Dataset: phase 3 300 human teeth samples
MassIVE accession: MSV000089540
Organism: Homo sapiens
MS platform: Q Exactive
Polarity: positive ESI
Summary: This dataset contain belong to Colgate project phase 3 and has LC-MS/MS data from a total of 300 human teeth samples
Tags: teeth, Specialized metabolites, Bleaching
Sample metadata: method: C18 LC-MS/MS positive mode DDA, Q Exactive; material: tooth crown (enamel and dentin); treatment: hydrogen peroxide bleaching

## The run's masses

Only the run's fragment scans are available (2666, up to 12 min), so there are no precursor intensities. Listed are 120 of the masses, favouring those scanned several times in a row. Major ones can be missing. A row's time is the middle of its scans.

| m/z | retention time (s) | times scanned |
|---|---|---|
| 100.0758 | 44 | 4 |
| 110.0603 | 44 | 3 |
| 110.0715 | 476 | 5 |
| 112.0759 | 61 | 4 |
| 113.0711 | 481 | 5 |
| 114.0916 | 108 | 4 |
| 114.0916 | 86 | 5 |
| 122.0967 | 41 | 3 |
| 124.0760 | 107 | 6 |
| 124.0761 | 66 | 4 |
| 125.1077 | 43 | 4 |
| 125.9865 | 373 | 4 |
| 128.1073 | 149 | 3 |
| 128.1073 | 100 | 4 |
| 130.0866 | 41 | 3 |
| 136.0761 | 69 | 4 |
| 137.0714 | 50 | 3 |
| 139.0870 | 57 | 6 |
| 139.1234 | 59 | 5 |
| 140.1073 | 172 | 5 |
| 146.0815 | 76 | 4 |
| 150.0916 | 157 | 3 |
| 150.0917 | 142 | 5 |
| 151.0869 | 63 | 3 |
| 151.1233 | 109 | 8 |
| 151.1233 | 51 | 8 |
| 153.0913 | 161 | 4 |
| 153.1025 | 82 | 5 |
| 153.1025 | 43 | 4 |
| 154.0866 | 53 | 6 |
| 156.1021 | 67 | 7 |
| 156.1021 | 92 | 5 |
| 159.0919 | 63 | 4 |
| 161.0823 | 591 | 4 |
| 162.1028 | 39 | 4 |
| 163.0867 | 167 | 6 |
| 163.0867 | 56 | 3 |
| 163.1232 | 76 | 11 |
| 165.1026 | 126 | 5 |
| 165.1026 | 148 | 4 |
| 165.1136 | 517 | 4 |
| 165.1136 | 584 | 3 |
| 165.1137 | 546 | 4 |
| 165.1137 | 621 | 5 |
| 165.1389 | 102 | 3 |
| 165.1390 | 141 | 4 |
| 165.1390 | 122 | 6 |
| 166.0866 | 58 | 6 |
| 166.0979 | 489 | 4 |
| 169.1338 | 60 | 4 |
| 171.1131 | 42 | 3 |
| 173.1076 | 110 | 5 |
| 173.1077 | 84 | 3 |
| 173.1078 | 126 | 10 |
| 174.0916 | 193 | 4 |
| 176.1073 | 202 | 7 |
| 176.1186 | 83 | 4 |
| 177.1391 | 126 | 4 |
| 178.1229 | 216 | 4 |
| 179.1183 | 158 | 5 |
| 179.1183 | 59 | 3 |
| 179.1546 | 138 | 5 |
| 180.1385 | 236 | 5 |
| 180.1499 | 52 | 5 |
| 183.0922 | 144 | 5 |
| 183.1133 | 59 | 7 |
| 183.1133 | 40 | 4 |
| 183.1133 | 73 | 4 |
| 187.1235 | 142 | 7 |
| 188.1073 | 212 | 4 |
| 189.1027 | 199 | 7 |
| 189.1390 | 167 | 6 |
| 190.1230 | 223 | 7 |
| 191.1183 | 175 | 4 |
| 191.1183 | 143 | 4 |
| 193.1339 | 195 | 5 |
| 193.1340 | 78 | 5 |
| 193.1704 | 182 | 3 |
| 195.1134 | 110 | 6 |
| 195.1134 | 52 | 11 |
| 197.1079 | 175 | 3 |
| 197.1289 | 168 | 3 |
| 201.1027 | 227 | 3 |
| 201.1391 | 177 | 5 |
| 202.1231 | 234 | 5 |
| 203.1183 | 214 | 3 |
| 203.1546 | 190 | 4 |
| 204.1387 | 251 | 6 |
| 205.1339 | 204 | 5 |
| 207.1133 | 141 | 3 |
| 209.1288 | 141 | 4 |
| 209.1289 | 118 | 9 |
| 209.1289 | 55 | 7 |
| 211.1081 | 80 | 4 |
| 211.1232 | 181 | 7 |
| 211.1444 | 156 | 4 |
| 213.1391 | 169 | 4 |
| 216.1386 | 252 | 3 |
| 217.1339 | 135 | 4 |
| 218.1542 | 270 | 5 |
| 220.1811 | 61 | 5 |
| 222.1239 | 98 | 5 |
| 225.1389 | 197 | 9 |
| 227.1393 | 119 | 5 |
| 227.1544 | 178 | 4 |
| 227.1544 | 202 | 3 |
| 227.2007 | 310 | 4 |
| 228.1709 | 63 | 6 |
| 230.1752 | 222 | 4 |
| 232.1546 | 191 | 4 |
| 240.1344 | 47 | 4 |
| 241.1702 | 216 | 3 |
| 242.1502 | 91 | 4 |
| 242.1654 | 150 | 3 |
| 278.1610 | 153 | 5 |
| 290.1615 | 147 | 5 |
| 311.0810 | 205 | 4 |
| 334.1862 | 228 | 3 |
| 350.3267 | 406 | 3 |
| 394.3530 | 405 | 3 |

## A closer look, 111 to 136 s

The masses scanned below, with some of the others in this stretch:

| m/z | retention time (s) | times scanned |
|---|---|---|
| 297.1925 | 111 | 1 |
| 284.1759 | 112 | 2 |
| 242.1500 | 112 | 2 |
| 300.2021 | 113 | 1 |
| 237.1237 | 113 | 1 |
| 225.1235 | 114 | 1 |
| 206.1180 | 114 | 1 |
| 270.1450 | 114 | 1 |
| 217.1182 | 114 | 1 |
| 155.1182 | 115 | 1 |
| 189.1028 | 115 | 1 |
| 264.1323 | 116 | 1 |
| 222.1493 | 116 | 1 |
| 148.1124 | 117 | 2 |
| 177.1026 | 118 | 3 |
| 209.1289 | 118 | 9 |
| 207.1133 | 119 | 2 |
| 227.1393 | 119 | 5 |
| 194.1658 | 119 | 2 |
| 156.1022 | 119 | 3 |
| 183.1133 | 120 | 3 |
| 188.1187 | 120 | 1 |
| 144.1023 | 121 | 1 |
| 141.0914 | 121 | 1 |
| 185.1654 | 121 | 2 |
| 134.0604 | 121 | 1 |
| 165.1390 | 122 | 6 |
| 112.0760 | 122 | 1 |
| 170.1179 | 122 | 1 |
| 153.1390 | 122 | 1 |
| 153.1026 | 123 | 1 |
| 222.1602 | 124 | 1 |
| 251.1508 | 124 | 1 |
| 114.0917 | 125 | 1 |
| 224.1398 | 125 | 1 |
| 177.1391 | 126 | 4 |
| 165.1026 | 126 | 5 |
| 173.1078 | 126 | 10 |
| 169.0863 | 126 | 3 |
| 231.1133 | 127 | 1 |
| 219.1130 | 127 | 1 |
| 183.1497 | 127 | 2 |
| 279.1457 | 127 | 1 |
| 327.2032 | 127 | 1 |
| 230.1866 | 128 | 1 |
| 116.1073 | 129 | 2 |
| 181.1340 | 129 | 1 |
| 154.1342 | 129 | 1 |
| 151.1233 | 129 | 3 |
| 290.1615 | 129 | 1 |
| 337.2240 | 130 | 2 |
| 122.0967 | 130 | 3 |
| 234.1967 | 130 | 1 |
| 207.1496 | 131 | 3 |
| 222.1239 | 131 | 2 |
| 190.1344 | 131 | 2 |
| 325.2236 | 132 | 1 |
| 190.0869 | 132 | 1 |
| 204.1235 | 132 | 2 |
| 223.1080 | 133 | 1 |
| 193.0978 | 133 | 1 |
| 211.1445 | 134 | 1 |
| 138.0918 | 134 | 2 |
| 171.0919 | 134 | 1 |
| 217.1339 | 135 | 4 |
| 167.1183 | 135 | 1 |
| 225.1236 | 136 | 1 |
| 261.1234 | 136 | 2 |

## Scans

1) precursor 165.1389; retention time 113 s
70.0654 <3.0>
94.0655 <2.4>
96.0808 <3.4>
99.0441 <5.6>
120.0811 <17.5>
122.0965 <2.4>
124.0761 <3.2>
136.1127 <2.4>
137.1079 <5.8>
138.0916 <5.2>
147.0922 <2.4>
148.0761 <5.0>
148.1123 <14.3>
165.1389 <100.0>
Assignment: Ion formula probably C10H17N2+. Estimated probability 0.87.
Assigned peaks: 70.0654 C4H8N+ (loss of C6H9N); 94.0655 C6H8N+ (loss of C4H9N); 96.0808 C6H10N+ (loss of C4H7N); 120.0811 C8H10N+ (loss of C2H7N); 122.0965 C8H12N+ (loss of C2H5N); 136.1127 C9H14N+ (loss of CH3N); 137.1079 C8H13N2+ (loss of C2H4); 148.1123 C10H14N+ (loss of NH3); 165.1389 C10H17N2+ (precursor)

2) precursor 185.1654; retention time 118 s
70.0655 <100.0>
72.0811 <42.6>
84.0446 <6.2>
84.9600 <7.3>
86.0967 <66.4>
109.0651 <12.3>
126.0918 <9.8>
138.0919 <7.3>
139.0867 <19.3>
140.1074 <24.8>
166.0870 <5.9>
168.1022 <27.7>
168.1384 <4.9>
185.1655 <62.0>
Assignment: Ion formula C10H21N2O+; adduct and structure open. Estimated probability 0.97. Likely class: Carboxylic acids and derivatives.
Assigned peaks: 70.0655 C4H8N+; 72.0811 C4H10N+; 84.0446 C4H6NO+; 86.0967 C5H12N+ (loss of C5H9NO); 126.0918 C7H12NO+ (loss of C3H9N); 140.1074 C8H14NO+ (loss of C2H7N); 168.1384 C10H18NO+ (loss of NH3); 185.1655 C10H21N2O+ (precursor)

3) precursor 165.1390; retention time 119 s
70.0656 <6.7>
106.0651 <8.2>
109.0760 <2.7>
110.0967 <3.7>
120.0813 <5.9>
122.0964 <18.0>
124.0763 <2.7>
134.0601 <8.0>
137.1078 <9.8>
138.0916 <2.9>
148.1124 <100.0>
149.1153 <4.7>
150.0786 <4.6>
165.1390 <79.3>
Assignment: Ion formula C10H17N2+; adduct and structure open. Estimated probability 1.00.
Assigned peaks: 70.0656 C4H8N+ (loss of C6H9N); 106.0651 C7H8N+ (loss of C3H9N); 120.0813 C8H10N+ (loss of C2H7N); 122.0964 C8H12N+ (loss of C2H5N); 137.1078 C8H13N2+ (loss of C2H4); 148.1124 C10H14N+ (loss of NH3); 165.1390 C10H17N2+ (precursor)

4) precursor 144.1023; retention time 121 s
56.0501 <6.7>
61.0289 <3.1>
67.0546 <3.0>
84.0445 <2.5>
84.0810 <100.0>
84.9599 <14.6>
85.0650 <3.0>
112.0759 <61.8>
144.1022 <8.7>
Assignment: Ion formula C7H14NO2+; adduct and structure open. Estimated probability 0.99.
Assigned peaks: 56.0501 C3H6N+ (loss of C4H8O2); 84.0810 C5H10N+ (loss of C2H4O2); 112.0759 C6H10NO+ (loss of CH4O); 144.1022 C7H14NO2+ (precursor)

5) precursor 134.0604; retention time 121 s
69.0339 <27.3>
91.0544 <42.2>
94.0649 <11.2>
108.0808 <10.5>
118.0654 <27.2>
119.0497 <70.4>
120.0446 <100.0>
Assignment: Ion formula C8H8NO+; adduct and structure open. Estimated probability 0.96.
Assigned peaks: 69.0339 C4H5O+ (loss of C4H3N); 91.0544 C7H7+ (loss of HNCO); 120.0446 C7H6NO+ (loss of CH2)

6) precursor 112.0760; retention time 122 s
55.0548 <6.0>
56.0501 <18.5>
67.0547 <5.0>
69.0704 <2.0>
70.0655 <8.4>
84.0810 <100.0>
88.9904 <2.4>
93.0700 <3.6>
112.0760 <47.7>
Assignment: Ion formula C6H10NO+; adduct and structure open. Estimated probability 1.00.
Chance of each structure for C6H11NO2 [M+H-H2O]+: 0.15 Pipecolic acid, O=C(O)C1CCCCN1; 0.07 Nipecotic acid, O=C(O)C1CCCNC1; 0.04 2-(butylideneamino)acetic acid, CCCC=NCC(=O)O; 0.74 none of these
Assigned peaks: 55.0548 C4H7+ (loss of C2H3NO); 56.0501 C3H6N+ (loss of C3H4O); 67.0547 C5H7+ (loss of CH3NO); 70.0655 C4H8N+ (loss of C2H2O); 84.0810 C5H10N+ (loss of CO); 112.0760 C6H10NO+ (precursor)

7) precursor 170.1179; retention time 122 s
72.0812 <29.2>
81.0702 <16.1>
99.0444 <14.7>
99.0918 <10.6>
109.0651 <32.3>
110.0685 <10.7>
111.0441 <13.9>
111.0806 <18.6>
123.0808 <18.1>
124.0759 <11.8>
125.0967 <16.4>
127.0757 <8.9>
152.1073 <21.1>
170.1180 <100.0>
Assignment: Ion formula C9H16NO2+; adduct and structure open. Estimated probability 1.00.
Assigned peaks: 72.0812 C4H10N+ (loss of C5H6O2); 81.0702 C6H9+ (loss of C3H7NO2); 99.0444 C5H7O2+ (loss of C4H9N); 109.0651 C7H9O+ (loss of C2H7NO); 111.0441 C6H7O2+ (loss of C3H9N); 111.0806 C7H11O+ (loss of C2H5NO); 123.0808 C8H11O+ (loss of CH5NO); 124.0759 C7H10NO+ (loss of C2H6O); 125.0967 C8H13O+ (loss of CH3NO); 127.0757 C7H11O2+ (loss of C2H5N); 152.1073 C9H14NO+ (loss of H2O); 170.1180 C9H16NO2+ (precursor)

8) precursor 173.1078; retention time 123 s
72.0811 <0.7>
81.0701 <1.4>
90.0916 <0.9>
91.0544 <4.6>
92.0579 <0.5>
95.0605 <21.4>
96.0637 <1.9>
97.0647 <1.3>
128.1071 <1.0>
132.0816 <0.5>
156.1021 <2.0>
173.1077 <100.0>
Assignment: Ion formula C11H13N2+; adduct and structure open. Estimated probability 0.99.
Assigned peaks: 81.0701 C6H9+ (loss of C5H4N2); 91.0544 C7H7+ (loss of C4H6N2); 95.0605 C5H7N2+ (loss of C6H6); 173.1077 C11H13N2+ (precursor)

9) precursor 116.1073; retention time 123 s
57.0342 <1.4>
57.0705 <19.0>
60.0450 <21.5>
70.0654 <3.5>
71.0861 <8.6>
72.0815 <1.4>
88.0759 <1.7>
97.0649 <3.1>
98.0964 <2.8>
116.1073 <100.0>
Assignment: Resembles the [M+H]+ spectrum of Valnoctamide (CCC(C)C(CC)C(N)=O, m/z 144.1383); the precursor differs by -C2H4. Likely C6H13NO, observed as [M+H]+. The scaffold is a hypothesis.
Assigned peaks: 57.0342 C3H5O+ (loss of C3H9N); 57.0705 C4H9+ (loss of C2H5NO); 60.0450 C2H6NO+ (loss of C4H8); 70.0654 C4H8N+ (loss of C2H6O); 71.0861 C5H11+ (loss of CH3NO); 72.0815 C4H10N+ (loss of C2H4O); 88.0759 C4H10NO+ (loss of C2H4); 98.0964 C6H12N+ (loss of H2O); 116.1073 C6H14NO+ (precursor)

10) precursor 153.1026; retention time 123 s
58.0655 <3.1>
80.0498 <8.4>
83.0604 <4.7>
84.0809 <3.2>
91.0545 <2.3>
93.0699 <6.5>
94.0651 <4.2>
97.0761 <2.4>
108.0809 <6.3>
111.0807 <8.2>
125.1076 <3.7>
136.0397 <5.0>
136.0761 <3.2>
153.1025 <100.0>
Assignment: Ion formula C8H13N2O+; adduct and structure open. Estimated probability 0.98.
Assigned peaks: 58.0655 C3H8N+ (loss of C5H5NO); 80.0498 C5H6N+ (loss of C3H7NO); 83.0604 C4H7N2+ (loss of C4H6O); 84.0809 C5H10N+ (loss of C3H3NO); 91.0545 C7H7+ (loss of CH6N2O); 93.0699 C7H9+ (loss of CH4N2O); 94.0651 C6H8N+ (loss of C2H5NO); 97.0761 C5H9N2+ (loss of C3H4O); 108.0809 C7H10N+ (loss of CH3NO); 111.0807 C7H11O+ (loss of CH2N2); 125.1076 C7H13N2+ (loss of CO); 136.0761 C8H10NO+ (loss of NH3); 153.1025 C8H13N2O+ (precursor)

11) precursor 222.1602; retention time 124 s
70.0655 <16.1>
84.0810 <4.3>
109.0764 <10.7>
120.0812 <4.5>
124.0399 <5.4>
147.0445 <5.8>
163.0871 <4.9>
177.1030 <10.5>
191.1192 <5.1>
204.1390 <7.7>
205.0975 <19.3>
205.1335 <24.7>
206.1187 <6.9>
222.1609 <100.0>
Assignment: Ion formula C12H20N3O+; adduct and structure open. Estimated probability 0.91.
Assigned peaks: 70.0655 C4H8N+; 84.0810 C5H10N+; 109.0764 C6H9N2+; 120.0812 C8H10N+; 163.0871 C9H11N2O+ (loss of C3H9N); 177.1030 C10H13N2O+ (loss of C2H7N); 191.1192 C11H15N2O+ (loss of CH5N); 205.1335 C12H17N2O+ (loss of NH3); 222.1609 C12H20N3O+ (precursor)

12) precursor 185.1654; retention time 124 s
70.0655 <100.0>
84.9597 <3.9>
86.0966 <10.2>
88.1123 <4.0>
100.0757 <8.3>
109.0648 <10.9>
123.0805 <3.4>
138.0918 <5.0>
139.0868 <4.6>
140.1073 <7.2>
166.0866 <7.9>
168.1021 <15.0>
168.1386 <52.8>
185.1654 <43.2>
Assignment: Ion formula C10H21N2O+; adduct and structure open. Estimated probability 0.97.
Assigned peaks: 70.0655 C4H8N+; 86.0966 C5H12N+ (loss of C5H9NO); 100.0757 C5H10NO+ (loss of C5H11N); 140.1073 C8H14NO+ (loss of C2H7N); 168.1386 C10H18NO+ (loss of NH3); 185.1654 C10H21N2O+ (precursor)

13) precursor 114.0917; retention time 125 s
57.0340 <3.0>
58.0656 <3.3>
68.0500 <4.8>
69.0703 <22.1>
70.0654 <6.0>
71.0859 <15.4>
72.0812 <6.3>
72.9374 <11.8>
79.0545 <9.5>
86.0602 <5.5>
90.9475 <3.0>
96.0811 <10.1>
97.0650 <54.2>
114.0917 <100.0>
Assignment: Ion formula C6H12NO+; adduct and structure open. Estimated probability 1.00.
Assigned peaks: 57.0340 C3H5O+ (loss of C3H7N); 58.0656 C3H8N+ (loss of C3H4O); 68.0500 C4H6N+ (loss of C2H6O); 69.0703 C5H9+ (loss of CH3NO); 70.0654 C4H8N+ (loss of C2H4O); 71.0859 C5H11+ (loss of HNCO); 72.0812 C4H10N+ (loss of C2H2O); 79.0545 C6H7+ (loss of H2O + NH3); 86.0602 C4H8NO+ (loss of C2H4); 96.0811 C6H10N+ (loss of H2O); 97.0650 C6H9O+ (loss of NH3); 114.0917 C6H12NO+ (precursor)

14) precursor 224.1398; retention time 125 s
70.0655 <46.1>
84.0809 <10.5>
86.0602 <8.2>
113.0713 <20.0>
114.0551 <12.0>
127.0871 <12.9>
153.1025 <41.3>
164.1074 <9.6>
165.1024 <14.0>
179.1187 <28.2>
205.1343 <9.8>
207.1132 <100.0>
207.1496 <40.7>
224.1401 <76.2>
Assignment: Ion formula C11H18N3O2+; adduct and structure open. Estimated probability 0.97.
Assigned peaks: 70.0655 C4H8N+; 84.0809 C5H10N+; 86.0602 C4H8NO+; 113.0713 C5H9N2O+; 114.0551 C5H8NO2+; 127.0871 C6H11N2O+ (loss of C5H7NO); 153.1025 C8H13N2O+ (loss of C3H5NO); 164.1074 C10H14NO+ (loss of CH4N2O); 165.1024 C9H13N2O+ (loss of C2H5NO); 179.1187 C10H15N2O+ (loss of CH3NO); 207.1132 C11H15N2O2+ (loss of NH3); 224.1401 C11H18N3O2+ (precursor)

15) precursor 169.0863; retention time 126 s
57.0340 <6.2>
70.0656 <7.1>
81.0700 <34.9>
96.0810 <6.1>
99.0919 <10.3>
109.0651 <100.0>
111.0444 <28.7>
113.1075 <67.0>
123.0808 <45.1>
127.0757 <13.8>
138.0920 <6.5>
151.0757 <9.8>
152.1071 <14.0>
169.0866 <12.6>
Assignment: Ion C9H13O3+, likely [M+H]+ of C9H12O3; structure open. Estimated probability 0.91.
Chance of each structure for C9H12O3 [M+H]+: 0.21 3-methyl-2-(3-oxobutyl)-2H-furan-5-one, CC(=O)CCC1OC(=O)C=C1C; 0.10 3,5-dimethyl-5-(2-oxopropyl)furan-2-one, CC(=O)CC1(C)C=C(C)C(=O)O1; 0.05 CC(=O)CCC1=C(C)COC1=O (in silico); 0.64 none of these
Assigned peaks: 57.0340 C3H5O+; 81.0700 C6H9+ (loss of C3H4O3); 109.0651 C7H9O+ (loss of C2H4O2); 111.0444 C6H7O2+ (loss of C3H6O); 123.0808 C8H11O+ (loss of CH2O2); 127.0757 C7H11O2+ (loss of C2H2O); 151.0757 C9H11O2+ (loss of H2O); 169.0866 C9H13O3+ (precursor)

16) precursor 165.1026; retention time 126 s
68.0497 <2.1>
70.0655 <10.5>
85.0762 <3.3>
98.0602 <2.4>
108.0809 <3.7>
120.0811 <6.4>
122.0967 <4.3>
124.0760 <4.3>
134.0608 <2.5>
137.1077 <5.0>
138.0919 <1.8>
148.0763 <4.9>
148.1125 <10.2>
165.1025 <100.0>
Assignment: Ion formula C9H13N2O+; adduct and structure open. Estimated probability 0.99.
Assigned peaks: 68.0497 C4H6N+ (loss of C5H7NO); 70.0655 C4H8N+ (loss of C5H5NO); 85.0762 C4H9N2+ (loss of C5H4O); 98.0602 C5H8NO+ (loss of C4H5N); 108.0809 C7H10N+ (loss of C2H3NO); 120.0811 C8H10N+ (loss of CH3NO); 122.0967 C8H12N+ (loss of HNCO); 124.0760 C7H10NO+ (loss of C2H3N); 134.0608 C8H8NO+ (loss of CH5N); 137.1077 C8H13N2+ (loss of CO); 138.0919 C8H12NO+ (loss of HCN); 148.0763 C9H10NO+ (loss of NH3); 165.1025 C9H13N2O+ (precursor)

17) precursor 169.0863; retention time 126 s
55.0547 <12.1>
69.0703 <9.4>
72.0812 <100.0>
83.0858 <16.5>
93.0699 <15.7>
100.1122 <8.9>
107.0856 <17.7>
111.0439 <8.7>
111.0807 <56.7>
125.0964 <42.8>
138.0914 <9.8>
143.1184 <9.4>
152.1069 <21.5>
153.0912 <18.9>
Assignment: Ion formula C9H13O3+; adduct and structure open. Estimated probability 0.99.
Assigned peaks: 55.0547 C4H7+; 69.0703 C5H9+; 83.0858 C6H11+ (loss of C3H2O3); 93.0699 C7H9+ (loss of C2H4O3); 107.0856 C8H11+ (loss of CH2O3); 111.0439 C6H7O2+ (loss of C3H6O); 111.0807 C7H11O+ (loss of C2H2O2); 125.0964 C8H13O+ (loss of CO2)

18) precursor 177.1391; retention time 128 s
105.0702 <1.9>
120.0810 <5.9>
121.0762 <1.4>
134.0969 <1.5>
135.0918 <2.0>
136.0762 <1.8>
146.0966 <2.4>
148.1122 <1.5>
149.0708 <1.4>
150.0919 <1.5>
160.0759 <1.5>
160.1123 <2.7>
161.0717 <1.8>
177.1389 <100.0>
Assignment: Ion C11H17N2+, likely [M+H]+ of C11H16N2; structure open. Estimated probability 0.77.
Assigned peaks: 105.0702 C8H9+ (loss of C3H8N2); 120.0810 C8H10N+ (loss of C3H7N); 121.0762 C7H9N2+ (loss of C4H8); 134.0969 C9H12N+ (loss of C2H5N); 135.0918 C8H11N2+ (loss of C3H6); 146.0966 C10H12N+ (loss of CH5N); 148.1122 C10H14N+ (loss of CH3N); 160.1123 C11H14N+ (loss of NH3); 177.1389 C11H17N2+ (precursor)

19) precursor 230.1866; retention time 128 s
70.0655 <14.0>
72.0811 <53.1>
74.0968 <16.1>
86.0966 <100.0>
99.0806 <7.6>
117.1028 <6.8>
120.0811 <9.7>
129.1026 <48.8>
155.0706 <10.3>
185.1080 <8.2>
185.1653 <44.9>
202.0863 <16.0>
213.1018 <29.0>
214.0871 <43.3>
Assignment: Ion C11H24N3O2+, likely [M+H]+ of C11H23N3O2; structure open. Estimated probability 0.94. Likely class: Carboxylic acids and derivatives.
Assigned peaks: 70.0655 C4H8N+; 72.0811 C4H10N+; 74.0968 C4H12N+; 86.0966 C5H12N+; 99.0806 C6H11O+; 117.1028 C5H13N2O+; 120.0811 C8H10N+; 129.1026 C6H13N2O+; 185.1653 C10H21N2O+ (loss of CH3NO)

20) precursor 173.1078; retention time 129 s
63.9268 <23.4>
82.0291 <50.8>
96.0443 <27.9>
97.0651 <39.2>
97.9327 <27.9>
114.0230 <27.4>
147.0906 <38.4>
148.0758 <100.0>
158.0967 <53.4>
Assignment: Ion formula probably C11H13N2+. This scan alone may not settle the call. Some main peaks are unassigned, so the spectrum may be mixed.

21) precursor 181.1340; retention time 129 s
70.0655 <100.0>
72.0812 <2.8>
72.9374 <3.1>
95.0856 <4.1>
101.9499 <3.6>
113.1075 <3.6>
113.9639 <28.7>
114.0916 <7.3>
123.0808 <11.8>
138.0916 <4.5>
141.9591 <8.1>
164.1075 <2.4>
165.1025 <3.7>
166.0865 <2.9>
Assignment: Ion formula probably C10H17N2O+. Estimated probability 0.75.
Assigned peaks: 70.0655 C4H8N+; 95.0856 C7H11+ (loss of C3H6N2O); 114.0916 C6H12NO+ (loss of C4H5N); 123.0808 C8H11O+ (loss of C2H6N2); 138.0916 C8H12NO+ (loss of C2H5N)

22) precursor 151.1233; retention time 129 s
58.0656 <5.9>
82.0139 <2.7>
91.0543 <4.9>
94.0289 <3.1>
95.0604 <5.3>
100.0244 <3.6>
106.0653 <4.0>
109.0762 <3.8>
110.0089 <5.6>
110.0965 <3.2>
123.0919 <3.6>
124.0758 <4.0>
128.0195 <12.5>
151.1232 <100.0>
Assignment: Ion formula C9H15N2+; adduct and structure open. This scan alone may not settle the call. Estimated probability 0.93.
Assigned peaks: 58.0656 C3H8N+ (loss of C6H7N); 91.0543 C7H7+ (loss of C2H8N2); 95.0604 C5H7N2+ (loss of C4H8); 106.0653 C7H8N+ (loss of C2H7N); 109.0762 C6H9N2+ (loss of C3H6); 110.0965 C7H12N+ (loss of C2H3N); 123.0919 C7H11N2+ (loss of C2H4); 151.1232 C9H15N2+ (precursor)

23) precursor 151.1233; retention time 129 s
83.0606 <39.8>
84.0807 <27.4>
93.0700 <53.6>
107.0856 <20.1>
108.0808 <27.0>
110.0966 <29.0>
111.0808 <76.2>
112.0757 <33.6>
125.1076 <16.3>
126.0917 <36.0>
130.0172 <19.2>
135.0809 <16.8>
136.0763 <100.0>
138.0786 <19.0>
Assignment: Ion formula C9H15N2+; adduct and structure open. This scan alone may not settle the call. Some main peaks are unassigned, so the spectrum may be mixed.

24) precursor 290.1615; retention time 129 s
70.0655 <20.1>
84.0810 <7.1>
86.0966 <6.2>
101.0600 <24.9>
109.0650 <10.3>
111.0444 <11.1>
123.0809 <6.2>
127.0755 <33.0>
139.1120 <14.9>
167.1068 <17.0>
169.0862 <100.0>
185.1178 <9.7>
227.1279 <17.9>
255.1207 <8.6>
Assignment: Ion formula C13H24NO6+; adduct and structure open. Estimated probability 0.99.
Assigned peaks: 101.0600 C5H9O2+; 109.0650 C7H9O+; 111.0444 C6H7O2+; 123.0809 C8H11O+; 127.0755 C7H11O2+; 139.1120 C9H15O+; 167.1068 C10H15O2+; 169.0862 C9H13O3+; 185.1178 C10H17O3+; 227.1279 C12H19O4+ (loss of CH5NO2)

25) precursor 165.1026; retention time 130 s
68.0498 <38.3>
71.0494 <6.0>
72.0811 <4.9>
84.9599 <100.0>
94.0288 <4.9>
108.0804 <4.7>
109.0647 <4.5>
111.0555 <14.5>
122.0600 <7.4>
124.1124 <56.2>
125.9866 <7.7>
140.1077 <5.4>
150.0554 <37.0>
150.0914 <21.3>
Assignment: Ion formula probably C9H13N2O+. This scan alone may not settle the call. Some main peaks are unassigned, so the spectrum may be mixed.

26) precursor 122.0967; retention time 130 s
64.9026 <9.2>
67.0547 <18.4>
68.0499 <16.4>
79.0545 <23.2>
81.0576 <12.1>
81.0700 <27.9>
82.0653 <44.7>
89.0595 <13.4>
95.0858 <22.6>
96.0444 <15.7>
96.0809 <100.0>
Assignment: Ion formula C8H12N+; adduct and structure open. Estimated probability 0.95.
Assigned peaks: 67.0547 C5H7+ (loss of C3H5N); 68.0499 C4H6N+ (loss of C4H6); 79.0545 C6H7+ (loss of C2H5N); 81.0700 C6H9+ (loss of C2H3N); 82.0653 C5H8N+ (loss of C3H4); 95.0858 C7H11+ (loss of HCN); 96.0809 C6H10N+ (loss of C2H2)

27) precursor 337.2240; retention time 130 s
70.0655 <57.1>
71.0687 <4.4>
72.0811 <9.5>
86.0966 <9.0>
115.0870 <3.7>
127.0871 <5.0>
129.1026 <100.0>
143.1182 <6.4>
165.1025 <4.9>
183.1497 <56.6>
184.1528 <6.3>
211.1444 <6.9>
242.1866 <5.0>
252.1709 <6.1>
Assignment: Ion formula probably C17H29N4O3+. Another ion of the same compound would help confirm this. Estimated probability 0.65.
Assigned peaks: 70.0655 C4H8N+; 72.0811 C4H10N+; 86.0966 C5H12N+; 127.0871 C6H11N2O+; 129.1026 C6H13N2O+; 143.1182 C7H15N2O+; 165.1025 C9H13N2O+; 183.1497 C10H19N2O+; 211.1444 C11H19N2O2+; 242.1866 C12H24N3O2+ (loss of C5H5NO); 252.1709 C13H22N3O2+ (loss of C4H7NO)

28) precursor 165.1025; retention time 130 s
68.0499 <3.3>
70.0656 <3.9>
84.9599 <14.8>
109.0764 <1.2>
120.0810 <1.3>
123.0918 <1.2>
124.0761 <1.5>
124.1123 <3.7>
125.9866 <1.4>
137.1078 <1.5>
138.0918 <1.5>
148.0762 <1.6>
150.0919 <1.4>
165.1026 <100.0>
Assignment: Ion formula probably C9H13N2O+.

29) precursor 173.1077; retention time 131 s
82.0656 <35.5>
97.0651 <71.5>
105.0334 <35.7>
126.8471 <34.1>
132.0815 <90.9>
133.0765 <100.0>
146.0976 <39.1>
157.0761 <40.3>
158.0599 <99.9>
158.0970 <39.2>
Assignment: Ion formula probably C11H13N2+. Estimated probability 0.84.
Assigned peaks: 82.0656 C5H8N+ (loss of C6H5N); 132.0815 C9H10N+ (loss of C2H3N); 133.0765 C8H9N2+ (loss of C3H4); 146.0976 C10H12N+ (loss of HCN); 157.0761 C10H9N2+ (loss of CH4)

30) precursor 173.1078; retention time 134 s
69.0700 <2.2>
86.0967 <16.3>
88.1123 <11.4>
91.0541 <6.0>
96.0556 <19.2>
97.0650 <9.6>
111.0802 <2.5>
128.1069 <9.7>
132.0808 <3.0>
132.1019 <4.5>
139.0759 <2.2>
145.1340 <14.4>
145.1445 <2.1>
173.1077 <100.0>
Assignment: Ion formula probably C11H13N2+. This scan alone may not settle the call.

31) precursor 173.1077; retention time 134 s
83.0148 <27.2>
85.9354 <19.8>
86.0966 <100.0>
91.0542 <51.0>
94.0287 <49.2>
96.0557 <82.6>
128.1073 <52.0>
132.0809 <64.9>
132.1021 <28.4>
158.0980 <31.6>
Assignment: Ion formula probably C11H13N2+. Some main peaks are unassigned, so the spectrum may be mixed.

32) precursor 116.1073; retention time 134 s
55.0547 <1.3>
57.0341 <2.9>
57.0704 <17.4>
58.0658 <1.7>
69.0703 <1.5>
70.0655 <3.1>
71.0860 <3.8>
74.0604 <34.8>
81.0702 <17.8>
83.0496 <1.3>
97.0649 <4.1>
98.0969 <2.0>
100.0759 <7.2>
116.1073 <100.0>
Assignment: Ion formula C6H14NO+; adduct and structure open. Estimated probability 1.00.
Assigned peaks: 57.0341 C3H5O+ (loss of C3H9N); 57.0704 C4H9+ (loss of C2H5NO); 58.0658 C3H8N+ (loss of C3H6O); 69.0703 C5H9+ (loss of CH5NO); 70.0655 C4H8N+ (loss of C2H6O); 71.0860 C5H11+ (loss of CH3NO); 74.0604 C3H8NO+ (loss of C3H6); 81.0702 C6H9+ (loss of H2O + NH3); 98.0969 C6H12N+ (loss of H2O); 100.0759 C5H10NO+ (loss of CH4); 116.1073 C6H14NO+ (precursor)

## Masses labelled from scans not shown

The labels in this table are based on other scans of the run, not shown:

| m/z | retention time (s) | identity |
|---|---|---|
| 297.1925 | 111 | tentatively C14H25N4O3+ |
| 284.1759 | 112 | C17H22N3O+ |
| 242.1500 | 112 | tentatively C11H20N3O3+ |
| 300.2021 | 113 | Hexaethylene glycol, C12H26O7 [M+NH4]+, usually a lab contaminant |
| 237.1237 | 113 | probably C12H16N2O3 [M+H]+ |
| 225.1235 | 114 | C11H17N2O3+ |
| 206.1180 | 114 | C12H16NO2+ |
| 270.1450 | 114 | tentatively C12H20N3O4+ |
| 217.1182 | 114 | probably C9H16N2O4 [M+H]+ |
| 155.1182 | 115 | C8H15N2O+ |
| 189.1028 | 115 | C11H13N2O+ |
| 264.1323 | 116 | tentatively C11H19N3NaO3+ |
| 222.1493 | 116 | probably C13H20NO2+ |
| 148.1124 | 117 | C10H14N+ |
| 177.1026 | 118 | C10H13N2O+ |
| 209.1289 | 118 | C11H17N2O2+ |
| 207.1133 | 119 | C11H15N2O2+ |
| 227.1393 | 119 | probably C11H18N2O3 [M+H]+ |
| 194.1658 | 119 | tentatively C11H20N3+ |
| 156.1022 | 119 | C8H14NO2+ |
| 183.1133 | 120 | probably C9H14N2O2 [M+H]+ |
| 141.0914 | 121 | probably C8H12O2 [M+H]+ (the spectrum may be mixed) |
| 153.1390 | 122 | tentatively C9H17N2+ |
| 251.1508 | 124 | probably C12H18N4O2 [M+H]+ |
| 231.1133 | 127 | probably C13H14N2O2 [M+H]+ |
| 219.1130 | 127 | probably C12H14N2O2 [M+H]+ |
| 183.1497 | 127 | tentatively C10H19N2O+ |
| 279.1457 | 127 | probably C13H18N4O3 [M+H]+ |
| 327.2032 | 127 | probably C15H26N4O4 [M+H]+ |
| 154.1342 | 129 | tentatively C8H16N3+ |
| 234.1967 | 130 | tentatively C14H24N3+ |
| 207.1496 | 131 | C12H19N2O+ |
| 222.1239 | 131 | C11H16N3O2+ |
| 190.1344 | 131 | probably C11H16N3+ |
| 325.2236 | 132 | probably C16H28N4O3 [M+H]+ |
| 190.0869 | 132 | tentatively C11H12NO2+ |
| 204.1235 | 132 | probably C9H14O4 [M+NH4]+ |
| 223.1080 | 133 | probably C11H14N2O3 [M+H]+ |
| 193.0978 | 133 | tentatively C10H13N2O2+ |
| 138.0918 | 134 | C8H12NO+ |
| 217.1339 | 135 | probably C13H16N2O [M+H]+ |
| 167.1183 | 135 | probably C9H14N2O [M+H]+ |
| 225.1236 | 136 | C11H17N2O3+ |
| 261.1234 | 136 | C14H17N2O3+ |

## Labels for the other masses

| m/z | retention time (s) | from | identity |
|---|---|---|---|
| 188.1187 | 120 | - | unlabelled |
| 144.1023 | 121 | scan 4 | C7H14NO2+ |
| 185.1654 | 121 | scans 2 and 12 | C10H21N2O+ |
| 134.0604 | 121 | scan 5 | C8H8NO+ |
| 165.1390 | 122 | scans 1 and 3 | tentatively C10H17N2+ |
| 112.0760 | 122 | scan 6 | C6H10NO+ |
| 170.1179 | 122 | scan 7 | C9H16NO2+ |
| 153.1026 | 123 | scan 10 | C8H13N2O+ |
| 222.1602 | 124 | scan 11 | C12H20N3O+ |
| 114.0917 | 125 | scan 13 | C6H12NO+ |
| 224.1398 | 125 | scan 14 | C11H18N3O2+ |
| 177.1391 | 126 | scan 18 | probably C11H16N2 [M+H]+ |
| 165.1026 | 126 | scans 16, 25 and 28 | C9H13N2O+ |
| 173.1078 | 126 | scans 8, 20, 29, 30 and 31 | C11H13N2+ |
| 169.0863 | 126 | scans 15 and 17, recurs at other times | probably C9H12O3 [M+H]+ (perhaps background, or a peak's tail) |
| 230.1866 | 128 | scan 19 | probably C11H23N3O2 [M+H]+ |
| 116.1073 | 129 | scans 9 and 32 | probably C6H13NO [M+H]+ |
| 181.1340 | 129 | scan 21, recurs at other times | tentatively C10H17N2O+ (perhaps background, or a peak's tail) |
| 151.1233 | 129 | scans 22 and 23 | probably C9H15N2+ |
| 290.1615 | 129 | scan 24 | C13H24NO6+ |
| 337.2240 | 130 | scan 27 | tentatively C17H29N4O3+ |
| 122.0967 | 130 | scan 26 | C8H12N+ |
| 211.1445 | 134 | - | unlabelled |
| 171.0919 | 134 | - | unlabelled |